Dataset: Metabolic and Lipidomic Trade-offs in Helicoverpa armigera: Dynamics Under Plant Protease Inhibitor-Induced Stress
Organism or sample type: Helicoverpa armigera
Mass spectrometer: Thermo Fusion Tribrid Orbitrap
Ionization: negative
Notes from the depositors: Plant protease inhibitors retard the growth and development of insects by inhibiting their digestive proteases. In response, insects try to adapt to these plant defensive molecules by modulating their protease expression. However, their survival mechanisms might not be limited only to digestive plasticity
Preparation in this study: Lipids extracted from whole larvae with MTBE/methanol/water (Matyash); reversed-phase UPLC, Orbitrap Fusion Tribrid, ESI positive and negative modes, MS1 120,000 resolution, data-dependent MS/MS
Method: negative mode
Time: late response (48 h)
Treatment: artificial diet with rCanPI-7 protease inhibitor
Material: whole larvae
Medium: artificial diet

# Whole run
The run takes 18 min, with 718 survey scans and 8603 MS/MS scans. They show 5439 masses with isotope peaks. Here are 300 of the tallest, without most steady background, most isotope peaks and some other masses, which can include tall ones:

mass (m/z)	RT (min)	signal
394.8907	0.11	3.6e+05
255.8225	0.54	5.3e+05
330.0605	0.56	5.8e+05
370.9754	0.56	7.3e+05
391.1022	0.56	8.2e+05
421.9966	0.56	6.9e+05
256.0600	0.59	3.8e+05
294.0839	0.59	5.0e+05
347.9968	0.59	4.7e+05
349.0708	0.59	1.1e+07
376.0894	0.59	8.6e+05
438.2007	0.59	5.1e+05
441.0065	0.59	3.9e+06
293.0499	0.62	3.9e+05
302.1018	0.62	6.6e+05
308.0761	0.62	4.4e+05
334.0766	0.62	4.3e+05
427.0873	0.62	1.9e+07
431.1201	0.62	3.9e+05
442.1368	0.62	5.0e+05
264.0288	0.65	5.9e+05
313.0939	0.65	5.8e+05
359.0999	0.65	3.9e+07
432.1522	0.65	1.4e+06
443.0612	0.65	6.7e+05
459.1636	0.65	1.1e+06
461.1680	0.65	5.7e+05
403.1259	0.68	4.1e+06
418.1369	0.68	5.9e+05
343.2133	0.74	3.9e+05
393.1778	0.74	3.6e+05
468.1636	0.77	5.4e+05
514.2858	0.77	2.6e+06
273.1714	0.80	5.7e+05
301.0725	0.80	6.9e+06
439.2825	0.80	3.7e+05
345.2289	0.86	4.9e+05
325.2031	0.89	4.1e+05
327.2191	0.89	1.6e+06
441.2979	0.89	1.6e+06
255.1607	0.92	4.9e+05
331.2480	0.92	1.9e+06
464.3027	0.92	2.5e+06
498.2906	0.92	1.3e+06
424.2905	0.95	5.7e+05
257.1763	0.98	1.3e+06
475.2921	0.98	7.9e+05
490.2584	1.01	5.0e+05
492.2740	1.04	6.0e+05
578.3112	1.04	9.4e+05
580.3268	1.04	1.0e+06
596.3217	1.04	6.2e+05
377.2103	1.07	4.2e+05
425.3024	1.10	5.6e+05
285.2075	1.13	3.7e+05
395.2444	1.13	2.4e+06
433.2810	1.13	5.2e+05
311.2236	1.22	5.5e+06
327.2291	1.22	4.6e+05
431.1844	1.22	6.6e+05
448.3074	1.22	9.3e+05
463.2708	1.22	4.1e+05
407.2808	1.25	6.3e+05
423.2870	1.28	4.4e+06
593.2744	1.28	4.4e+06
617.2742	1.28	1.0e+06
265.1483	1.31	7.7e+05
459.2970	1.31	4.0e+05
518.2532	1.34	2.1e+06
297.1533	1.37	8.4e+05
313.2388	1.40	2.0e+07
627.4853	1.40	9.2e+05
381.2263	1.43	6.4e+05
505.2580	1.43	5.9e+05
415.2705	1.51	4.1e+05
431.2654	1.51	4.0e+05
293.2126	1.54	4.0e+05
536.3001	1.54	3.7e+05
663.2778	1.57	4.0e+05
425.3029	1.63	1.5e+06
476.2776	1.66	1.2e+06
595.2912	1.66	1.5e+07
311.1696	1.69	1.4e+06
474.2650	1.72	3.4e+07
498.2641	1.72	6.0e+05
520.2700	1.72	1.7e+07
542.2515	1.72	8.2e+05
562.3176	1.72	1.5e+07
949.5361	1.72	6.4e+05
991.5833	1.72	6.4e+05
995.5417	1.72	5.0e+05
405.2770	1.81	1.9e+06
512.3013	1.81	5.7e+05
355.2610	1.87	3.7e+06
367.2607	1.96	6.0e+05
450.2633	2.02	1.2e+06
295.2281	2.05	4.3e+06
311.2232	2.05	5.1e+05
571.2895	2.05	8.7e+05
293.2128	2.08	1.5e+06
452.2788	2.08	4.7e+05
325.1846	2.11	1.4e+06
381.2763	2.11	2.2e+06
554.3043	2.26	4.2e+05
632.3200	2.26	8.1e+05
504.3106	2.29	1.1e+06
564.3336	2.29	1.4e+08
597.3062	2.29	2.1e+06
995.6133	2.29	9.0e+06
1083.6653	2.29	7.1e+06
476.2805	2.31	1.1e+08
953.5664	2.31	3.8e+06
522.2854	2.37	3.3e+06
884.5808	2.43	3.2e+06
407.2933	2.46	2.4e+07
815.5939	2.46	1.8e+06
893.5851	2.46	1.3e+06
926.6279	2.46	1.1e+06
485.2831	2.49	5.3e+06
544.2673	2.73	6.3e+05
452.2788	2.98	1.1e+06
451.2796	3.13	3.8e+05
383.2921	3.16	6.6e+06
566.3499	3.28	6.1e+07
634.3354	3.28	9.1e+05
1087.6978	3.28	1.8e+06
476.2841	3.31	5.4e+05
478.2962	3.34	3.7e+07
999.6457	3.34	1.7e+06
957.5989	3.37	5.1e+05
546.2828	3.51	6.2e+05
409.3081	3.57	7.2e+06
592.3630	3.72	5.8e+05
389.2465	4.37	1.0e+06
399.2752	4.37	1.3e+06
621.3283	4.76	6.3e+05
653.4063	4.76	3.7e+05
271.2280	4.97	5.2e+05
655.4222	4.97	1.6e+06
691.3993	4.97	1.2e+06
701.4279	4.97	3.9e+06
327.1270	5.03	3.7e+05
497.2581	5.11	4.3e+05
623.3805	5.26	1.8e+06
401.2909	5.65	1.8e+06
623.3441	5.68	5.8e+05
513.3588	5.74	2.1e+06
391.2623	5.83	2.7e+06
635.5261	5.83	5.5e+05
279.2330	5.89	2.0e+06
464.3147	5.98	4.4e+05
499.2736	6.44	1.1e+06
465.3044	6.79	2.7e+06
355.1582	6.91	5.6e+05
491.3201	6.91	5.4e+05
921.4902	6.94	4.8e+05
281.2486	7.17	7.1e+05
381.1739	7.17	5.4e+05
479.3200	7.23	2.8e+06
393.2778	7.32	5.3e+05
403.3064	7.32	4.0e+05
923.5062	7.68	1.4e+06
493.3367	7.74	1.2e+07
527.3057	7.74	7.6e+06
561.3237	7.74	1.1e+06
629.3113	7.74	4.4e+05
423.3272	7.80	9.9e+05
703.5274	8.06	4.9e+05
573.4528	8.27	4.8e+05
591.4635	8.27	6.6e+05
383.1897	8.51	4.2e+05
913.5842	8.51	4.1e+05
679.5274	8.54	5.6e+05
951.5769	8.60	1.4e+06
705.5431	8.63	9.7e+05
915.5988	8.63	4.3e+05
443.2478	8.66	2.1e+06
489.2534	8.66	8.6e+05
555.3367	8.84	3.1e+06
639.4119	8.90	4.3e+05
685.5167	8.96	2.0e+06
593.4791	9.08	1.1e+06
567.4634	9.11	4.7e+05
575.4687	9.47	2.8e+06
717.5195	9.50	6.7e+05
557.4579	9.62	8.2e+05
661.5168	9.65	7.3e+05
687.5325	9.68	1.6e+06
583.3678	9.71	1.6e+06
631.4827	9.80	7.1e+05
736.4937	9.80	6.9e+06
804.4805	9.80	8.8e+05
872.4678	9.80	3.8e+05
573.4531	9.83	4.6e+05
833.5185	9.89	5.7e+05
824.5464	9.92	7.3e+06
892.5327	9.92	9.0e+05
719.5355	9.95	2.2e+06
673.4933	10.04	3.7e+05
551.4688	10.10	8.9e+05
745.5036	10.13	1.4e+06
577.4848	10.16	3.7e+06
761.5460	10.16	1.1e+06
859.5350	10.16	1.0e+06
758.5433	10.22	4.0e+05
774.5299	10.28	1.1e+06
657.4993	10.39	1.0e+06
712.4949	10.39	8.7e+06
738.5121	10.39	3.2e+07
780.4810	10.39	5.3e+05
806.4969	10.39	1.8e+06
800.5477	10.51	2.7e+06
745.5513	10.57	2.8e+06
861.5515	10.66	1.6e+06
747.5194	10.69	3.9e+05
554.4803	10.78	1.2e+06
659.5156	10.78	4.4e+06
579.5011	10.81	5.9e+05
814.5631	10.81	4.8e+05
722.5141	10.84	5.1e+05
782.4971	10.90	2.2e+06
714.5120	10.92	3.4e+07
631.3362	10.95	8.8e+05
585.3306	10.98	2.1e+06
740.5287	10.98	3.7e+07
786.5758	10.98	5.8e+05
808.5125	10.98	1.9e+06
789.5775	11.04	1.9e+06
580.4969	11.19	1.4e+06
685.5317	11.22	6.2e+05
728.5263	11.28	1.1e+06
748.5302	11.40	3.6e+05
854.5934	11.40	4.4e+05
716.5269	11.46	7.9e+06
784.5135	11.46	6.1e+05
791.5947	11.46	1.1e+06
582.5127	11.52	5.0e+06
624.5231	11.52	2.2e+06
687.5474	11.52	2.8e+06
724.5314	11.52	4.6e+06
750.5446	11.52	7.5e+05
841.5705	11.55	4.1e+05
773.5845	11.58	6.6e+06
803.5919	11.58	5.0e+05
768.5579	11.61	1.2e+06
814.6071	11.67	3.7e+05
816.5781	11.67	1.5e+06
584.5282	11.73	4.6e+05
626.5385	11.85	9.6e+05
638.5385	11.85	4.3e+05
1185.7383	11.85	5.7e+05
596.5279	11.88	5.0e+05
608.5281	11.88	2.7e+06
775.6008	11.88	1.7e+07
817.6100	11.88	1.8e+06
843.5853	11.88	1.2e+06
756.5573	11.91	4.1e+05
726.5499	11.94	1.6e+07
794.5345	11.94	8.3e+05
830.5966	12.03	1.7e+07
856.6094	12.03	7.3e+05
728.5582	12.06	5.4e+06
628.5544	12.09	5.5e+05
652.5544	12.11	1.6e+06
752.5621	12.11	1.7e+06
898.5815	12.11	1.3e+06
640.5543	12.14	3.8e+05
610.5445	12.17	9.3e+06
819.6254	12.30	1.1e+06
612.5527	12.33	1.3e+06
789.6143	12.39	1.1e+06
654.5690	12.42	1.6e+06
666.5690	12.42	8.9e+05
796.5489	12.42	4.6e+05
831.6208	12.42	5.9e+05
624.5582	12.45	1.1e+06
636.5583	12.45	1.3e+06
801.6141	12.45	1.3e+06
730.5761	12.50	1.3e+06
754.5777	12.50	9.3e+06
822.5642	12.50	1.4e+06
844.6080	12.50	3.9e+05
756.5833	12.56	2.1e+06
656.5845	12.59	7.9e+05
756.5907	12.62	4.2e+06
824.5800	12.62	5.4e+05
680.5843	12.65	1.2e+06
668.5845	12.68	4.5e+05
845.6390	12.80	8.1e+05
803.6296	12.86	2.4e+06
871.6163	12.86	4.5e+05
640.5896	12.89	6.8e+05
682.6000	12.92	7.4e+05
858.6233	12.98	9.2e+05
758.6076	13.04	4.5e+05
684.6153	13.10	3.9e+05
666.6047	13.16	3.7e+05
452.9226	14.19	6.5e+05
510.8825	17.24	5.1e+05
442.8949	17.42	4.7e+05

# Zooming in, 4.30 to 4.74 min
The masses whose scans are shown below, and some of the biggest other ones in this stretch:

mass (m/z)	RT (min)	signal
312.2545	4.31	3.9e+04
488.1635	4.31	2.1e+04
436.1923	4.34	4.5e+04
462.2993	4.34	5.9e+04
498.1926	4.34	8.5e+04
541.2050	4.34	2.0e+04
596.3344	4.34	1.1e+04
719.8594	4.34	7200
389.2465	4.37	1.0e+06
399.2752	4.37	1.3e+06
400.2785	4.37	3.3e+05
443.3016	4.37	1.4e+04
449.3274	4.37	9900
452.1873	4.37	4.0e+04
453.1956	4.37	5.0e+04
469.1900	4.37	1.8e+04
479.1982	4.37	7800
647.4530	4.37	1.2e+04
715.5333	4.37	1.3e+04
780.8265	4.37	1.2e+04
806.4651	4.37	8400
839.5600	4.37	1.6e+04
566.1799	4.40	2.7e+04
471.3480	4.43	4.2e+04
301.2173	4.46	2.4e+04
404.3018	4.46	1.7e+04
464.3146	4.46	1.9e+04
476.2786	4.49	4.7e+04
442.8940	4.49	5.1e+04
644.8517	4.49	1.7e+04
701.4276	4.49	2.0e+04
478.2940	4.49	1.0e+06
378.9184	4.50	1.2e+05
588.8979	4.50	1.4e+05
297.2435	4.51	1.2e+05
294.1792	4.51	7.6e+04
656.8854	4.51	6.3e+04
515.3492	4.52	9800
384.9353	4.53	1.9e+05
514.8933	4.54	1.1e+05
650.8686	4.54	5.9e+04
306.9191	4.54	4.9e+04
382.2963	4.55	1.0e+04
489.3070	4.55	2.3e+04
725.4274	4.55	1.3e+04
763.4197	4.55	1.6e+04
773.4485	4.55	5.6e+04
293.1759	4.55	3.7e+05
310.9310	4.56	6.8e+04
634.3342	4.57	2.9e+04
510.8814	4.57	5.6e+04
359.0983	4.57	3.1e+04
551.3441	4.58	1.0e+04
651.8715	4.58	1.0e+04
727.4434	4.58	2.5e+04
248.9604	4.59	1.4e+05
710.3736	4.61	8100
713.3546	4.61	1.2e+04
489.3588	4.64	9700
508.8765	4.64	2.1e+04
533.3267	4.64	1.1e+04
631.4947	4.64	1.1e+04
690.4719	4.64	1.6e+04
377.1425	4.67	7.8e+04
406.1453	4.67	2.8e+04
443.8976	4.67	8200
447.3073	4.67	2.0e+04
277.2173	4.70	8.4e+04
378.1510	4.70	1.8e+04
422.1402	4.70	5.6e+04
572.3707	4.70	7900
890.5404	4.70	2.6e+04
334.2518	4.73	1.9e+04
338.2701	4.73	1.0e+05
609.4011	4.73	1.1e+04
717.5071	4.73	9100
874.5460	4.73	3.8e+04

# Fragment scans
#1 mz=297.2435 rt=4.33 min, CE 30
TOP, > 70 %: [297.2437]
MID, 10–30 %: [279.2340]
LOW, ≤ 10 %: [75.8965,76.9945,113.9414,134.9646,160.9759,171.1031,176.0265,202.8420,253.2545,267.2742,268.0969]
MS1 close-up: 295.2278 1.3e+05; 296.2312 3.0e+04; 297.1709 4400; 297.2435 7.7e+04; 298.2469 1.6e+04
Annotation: Mass differences fit CO2 to 253.2545. Fragment formulas: 279.2340 C18H31O2-, 253.2545 C17H33O-, 171.1031 C9H15O3-. Composition C18H33O3-; not identified further.

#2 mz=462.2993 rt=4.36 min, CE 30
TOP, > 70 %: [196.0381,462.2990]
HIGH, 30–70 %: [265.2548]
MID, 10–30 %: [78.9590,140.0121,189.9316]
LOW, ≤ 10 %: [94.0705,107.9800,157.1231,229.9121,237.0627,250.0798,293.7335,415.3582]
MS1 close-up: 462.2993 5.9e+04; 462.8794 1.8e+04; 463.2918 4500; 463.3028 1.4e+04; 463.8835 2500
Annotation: Fragment formulas: 265.2548 C18H33O-, 196.0381 C5H11NO5P-. Composition C23H45NO6P-; not identified further. Confidence 0.99.

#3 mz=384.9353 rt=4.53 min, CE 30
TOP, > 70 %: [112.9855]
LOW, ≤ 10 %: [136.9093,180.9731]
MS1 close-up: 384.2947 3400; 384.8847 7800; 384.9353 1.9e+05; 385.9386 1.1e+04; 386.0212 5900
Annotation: Likely salt cluster ion: C6O6F9Na2-. Confidence 0.96.

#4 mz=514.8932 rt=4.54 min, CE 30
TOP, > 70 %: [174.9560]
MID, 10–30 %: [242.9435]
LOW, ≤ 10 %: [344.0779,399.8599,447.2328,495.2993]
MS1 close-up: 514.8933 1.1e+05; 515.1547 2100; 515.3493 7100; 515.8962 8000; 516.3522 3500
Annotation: Likely inorganic or metal-containing ion. Confidence 0.65.

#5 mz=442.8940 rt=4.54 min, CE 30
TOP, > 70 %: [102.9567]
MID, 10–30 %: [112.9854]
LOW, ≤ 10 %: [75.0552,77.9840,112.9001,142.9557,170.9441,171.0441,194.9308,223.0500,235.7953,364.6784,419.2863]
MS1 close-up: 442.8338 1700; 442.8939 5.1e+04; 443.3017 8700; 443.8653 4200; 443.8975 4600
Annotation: Likely inorganic or metal-containing ion. Confidence 0.80.

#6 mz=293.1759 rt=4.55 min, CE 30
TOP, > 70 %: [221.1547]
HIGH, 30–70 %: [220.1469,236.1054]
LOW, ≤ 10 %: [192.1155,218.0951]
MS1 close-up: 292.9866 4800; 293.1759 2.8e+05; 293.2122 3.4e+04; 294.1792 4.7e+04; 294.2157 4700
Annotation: Ranked ion formulas (unconfirmed): C17H25O4-, score 0.90. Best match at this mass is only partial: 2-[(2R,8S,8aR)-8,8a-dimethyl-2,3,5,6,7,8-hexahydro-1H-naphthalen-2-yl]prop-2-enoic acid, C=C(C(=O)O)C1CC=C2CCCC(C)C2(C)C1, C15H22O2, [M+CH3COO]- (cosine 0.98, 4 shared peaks).

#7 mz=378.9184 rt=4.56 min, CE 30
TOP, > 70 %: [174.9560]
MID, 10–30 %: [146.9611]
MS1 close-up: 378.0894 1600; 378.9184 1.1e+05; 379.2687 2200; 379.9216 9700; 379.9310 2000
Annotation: Likely inorganic or metal-containing ion. Confidence 0.65.

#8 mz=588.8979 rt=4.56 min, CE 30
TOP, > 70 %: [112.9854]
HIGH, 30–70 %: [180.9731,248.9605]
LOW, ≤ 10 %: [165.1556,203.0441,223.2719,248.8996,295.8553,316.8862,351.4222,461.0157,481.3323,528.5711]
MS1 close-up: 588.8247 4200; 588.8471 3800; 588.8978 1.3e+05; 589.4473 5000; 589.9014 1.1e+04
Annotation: Likely inorganic or metal-containing ion. Confidence 0.80.

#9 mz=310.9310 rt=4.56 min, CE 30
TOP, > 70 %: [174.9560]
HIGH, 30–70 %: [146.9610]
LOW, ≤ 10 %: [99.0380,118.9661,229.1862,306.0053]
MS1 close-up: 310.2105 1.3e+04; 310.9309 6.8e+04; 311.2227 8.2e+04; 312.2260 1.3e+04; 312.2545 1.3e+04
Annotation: Likely inorganic or metal-containing ion. Confidence 0.80. The spectrum may be mixed.

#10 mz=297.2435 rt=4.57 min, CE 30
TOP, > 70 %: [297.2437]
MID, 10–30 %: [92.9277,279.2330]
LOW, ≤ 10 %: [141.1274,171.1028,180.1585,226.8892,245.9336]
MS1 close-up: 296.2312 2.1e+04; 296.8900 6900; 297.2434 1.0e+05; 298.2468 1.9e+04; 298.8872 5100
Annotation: Mass differences fit H2O to 279.2330. Assigned ions: 279.2330 C18H31O2-, 171.1028 C9H15O3-. Composition C18H33O3-; not identified further.

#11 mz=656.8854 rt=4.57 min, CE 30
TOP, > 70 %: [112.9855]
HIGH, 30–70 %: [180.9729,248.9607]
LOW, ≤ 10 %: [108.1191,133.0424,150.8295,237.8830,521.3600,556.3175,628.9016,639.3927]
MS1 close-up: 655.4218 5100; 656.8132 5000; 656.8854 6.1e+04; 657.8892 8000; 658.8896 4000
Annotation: Likely inorganic or metal-containing ion. Confidence 0.80.

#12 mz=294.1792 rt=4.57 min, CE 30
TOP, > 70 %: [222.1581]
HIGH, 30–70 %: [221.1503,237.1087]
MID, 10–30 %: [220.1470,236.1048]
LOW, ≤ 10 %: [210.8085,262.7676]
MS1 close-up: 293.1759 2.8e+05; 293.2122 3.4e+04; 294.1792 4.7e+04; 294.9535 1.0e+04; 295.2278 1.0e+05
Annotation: Composition C17H25O4-; not identified further. What was isolated is the M+1 isotope of that ion.

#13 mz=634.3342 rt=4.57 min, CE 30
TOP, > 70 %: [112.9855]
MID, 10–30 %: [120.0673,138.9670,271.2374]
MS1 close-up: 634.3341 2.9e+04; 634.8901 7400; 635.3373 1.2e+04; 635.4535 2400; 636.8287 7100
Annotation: Tentative composition C28H54NNaO11P-. This ion alone may not settle the call. Confidence 0.77.

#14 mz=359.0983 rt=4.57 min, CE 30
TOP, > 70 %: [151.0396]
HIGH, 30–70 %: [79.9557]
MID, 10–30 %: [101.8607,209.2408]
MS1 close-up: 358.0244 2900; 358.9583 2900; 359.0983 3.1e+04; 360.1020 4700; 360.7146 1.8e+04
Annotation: Tentative composition C15H19O10-. Confidence 0.71.

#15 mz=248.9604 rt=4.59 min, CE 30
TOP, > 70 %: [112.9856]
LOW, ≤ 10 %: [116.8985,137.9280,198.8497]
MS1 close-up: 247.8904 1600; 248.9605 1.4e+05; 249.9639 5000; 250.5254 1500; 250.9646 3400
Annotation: Likely inorganic or metal-containing ion. Confidence 0.65.

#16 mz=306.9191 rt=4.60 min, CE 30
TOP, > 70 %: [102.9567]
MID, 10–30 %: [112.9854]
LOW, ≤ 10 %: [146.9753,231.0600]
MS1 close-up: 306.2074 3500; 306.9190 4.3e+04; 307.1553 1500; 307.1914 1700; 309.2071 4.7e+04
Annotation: Likely salt cluster ion: C4H4O8ClNa4-. Confidence 0.97.

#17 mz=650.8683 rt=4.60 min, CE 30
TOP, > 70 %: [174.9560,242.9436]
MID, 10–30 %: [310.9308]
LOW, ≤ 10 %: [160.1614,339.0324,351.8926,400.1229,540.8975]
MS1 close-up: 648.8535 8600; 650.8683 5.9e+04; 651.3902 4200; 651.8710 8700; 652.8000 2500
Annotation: Likely inorganic or metal-containing ion. A better scan would help confirm this. Confidence 0.78.

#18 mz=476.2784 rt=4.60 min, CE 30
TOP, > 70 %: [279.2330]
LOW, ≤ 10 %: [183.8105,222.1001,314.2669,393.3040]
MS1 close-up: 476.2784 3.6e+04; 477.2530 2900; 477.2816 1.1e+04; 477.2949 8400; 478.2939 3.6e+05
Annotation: Probably LPE 18:2, C23H44NO7P, as [M-H]-. Confidence 0.81.

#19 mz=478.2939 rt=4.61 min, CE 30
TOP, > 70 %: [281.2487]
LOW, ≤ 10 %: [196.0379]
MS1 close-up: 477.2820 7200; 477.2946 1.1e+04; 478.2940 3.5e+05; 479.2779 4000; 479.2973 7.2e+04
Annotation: Fragment formulas: 281.2487 C18H33O2-, 196.0379 C5H11NO5P-. A weak lead: LPE 18:1, C23H46NO7P, [M-H]-. Confidence 0.56.

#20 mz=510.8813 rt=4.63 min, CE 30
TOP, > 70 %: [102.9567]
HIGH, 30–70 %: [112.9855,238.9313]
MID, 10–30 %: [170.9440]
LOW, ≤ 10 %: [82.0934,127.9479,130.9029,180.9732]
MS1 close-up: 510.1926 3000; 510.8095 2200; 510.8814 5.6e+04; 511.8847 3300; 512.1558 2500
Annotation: Likely inorganic or metal-containing ion. Confidence 0.80.

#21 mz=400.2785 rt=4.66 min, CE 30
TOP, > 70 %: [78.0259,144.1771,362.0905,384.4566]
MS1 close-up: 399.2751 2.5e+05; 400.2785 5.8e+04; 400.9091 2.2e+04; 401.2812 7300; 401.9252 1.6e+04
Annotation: Tentative composition C22H39O6-. What was isolated is the M+1 isotope of that ion.

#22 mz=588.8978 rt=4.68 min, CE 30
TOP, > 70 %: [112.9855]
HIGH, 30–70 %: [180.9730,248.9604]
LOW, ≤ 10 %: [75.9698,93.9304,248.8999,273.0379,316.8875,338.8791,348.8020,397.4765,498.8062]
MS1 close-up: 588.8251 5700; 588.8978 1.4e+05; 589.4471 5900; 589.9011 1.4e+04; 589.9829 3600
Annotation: Likely inorganic or metal-containing ion. Confidence 0.80.

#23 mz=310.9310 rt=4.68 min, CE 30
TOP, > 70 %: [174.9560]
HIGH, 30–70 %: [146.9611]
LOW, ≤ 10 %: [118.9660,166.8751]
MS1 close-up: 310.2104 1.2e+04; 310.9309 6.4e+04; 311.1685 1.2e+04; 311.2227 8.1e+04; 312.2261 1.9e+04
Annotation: Likely inorganic or metal-containing ion. Confidence 0.80. The spectrum may be mixed.

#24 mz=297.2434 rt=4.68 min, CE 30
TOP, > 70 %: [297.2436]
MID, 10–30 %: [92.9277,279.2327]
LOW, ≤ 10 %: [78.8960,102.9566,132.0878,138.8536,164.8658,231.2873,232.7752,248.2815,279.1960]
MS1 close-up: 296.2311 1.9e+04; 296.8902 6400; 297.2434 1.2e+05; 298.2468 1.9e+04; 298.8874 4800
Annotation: Mass differences fit H2O to 279.2327. Tentative composition C18H33O3-.

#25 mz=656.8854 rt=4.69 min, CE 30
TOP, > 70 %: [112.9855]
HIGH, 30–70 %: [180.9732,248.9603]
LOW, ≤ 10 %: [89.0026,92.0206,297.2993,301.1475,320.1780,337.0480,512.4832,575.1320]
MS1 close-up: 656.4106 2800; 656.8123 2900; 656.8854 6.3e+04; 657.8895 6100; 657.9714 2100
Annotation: Likely inorganic or metal-containing ion. Confidence 0.80.

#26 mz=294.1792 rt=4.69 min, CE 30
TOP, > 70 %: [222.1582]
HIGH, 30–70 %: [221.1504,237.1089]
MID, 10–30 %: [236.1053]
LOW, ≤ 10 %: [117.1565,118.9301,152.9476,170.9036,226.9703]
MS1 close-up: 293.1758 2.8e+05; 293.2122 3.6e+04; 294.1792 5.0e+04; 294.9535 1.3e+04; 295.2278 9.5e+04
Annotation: Composition C17H25O4-; not identified further. What was isolated is the M+1 isotope of that ion.

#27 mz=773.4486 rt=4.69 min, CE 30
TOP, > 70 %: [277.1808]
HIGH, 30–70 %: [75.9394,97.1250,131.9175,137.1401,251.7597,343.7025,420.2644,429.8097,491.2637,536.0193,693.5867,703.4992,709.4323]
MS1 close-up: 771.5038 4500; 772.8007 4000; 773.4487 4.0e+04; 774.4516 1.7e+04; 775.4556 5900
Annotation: Mass differences fit CH2O2 + H2O to 709.4323. Tentative composition C43H65O12-. This ion alone may not settle the call. Much of the strong signal is not assigned to this ion.

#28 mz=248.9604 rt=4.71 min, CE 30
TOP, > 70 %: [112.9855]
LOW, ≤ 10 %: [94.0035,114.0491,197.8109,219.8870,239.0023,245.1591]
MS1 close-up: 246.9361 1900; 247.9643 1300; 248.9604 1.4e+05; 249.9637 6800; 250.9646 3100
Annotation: Likely inorganic or metal-containing ion. Confidence 0.65.

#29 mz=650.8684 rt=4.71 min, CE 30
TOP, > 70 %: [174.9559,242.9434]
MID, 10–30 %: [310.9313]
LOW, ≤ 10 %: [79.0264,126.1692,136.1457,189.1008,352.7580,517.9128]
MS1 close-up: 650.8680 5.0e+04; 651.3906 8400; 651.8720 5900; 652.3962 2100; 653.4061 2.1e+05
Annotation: Likely inorganic or metal-containing ion. A better scan would help confirm this. Confidence 0.78.

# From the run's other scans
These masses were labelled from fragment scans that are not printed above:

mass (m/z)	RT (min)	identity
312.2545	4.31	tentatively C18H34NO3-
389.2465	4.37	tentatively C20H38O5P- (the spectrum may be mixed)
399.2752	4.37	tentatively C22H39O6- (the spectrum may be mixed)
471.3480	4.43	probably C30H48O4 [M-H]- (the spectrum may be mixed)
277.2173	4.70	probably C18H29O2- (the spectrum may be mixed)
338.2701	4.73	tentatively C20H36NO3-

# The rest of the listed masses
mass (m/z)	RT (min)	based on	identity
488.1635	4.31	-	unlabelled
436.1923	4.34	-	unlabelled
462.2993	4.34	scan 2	C23H45NO6P-
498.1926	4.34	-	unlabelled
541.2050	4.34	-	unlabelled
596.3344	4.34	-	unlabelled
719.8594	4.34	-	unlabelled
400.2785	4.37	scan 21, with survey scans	probably an isotope peak of 399.2752
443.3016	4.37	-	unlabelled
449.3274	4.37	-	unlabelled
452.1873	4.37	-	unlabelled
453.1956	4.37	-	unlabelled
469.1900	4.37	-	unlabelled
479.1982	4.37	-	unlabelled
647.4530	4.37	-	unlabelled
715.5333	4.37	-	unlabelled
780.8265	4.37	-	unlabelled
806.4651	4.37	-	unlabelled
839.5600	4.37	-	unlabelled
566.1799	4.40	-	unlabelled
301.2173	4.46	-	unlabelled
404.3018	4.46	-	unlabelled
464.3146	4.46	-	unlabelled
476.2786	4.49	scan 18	likely LPE 18:2, C23H44NO7P [M-H]-
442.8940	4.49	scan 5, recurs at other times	probably an inorganic or metal-containing ion (perhaps background, or a peak's tail)
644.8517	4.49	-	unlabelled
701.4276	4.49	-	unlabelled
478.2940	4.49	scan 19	tentatively LPE 18:1, C23H46NO7P [M-H]-
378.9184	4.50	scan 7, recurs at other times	probably an inorganic or metal-containing ion (perhaps background, or a peak's tail)
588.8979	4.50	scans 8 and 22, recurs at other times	probably an inorganic or metal-containing ion (perhaps background, or a peak's tail)
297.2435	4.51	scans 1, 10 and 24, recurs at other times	probably C18H33O3- (perhaps background, or a peak's tail)
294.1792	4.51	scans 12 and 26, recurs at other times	perhaps an isotope peak of C17H25O4- (perhaps background, or a peak's tail)
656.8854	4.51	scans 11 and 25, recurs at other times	probably an inorganic or metal-containing ion (perhaps background, or a peak's tail)
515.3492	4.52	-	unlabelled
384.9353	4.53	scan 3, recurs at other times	probably a salt cluster ion (perhaps background, or a peak's tail)
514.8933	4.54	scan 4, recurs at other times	probably an inorganic or metal-containing ion (perhaps background, or a peak's tail)
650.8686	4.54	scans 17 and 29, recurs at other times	probably an inorganic or metal-containing ion (perhaps background, or a peak's tail)
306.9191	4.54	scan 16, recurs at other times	probably a salt cluster ion (perhaps background, or a peak's tail)
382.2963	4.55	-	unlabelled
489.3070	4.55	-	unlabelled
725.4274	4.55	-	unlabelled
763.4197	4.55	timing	probably [M+Cl]- of the molecule that gives 773.4485 (tentatively C42H64O10)
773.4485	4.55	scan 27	tentatively C43H65O12- (the spectrum may be mixed), which with 727.4434 and 763.4197 fits [M+HCOO]- of C42H64O10
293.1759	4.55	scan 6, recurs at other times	unlabelled (perhaps background, or a peak's tail)
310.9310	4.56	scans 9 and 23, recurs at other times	probably an inorganic or metal-containing ion (perhaps background, or a peak's tail)
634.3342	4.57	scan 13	tentatively C28H54NNaO11P-
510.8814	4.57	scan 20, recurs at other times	probably an inorganic or metal-containing ion (perhaps background, or a peak's tail)
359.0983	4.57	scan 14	tentatively C15H19O10-
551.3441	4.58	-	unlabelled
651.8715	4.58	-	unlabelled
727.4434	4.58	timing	probably [M-H]- of the molecule that gives 773.4485 (tentatively C42H64O10)
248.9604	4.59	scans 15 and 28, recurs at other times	probably an inorganic or metal-containing ion (perhaps background, or a peak's tail)
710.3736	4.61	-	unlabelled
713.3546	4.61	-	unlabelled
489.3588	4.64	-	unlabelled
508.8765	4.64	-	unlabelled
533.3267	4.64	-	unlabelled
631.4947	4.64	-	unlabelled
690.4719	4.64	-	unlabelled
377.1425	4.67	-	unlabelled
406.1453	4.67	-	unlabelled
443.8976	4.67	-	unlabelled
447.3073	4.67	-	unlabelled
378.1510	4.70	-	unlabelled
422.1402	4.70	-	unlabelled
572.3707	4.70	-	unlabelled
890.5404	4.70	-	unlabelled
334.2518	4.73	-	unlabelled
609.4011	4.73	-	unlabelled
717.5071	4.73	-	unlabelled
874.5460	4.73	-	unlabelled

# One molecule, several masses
- At 4.55 min, 3 masses probably come from one molecule, C42H64O10: 773.4485 [M+HCOO]-, 727.4434 [M-H]- and 763.4197 [M+Cl]-.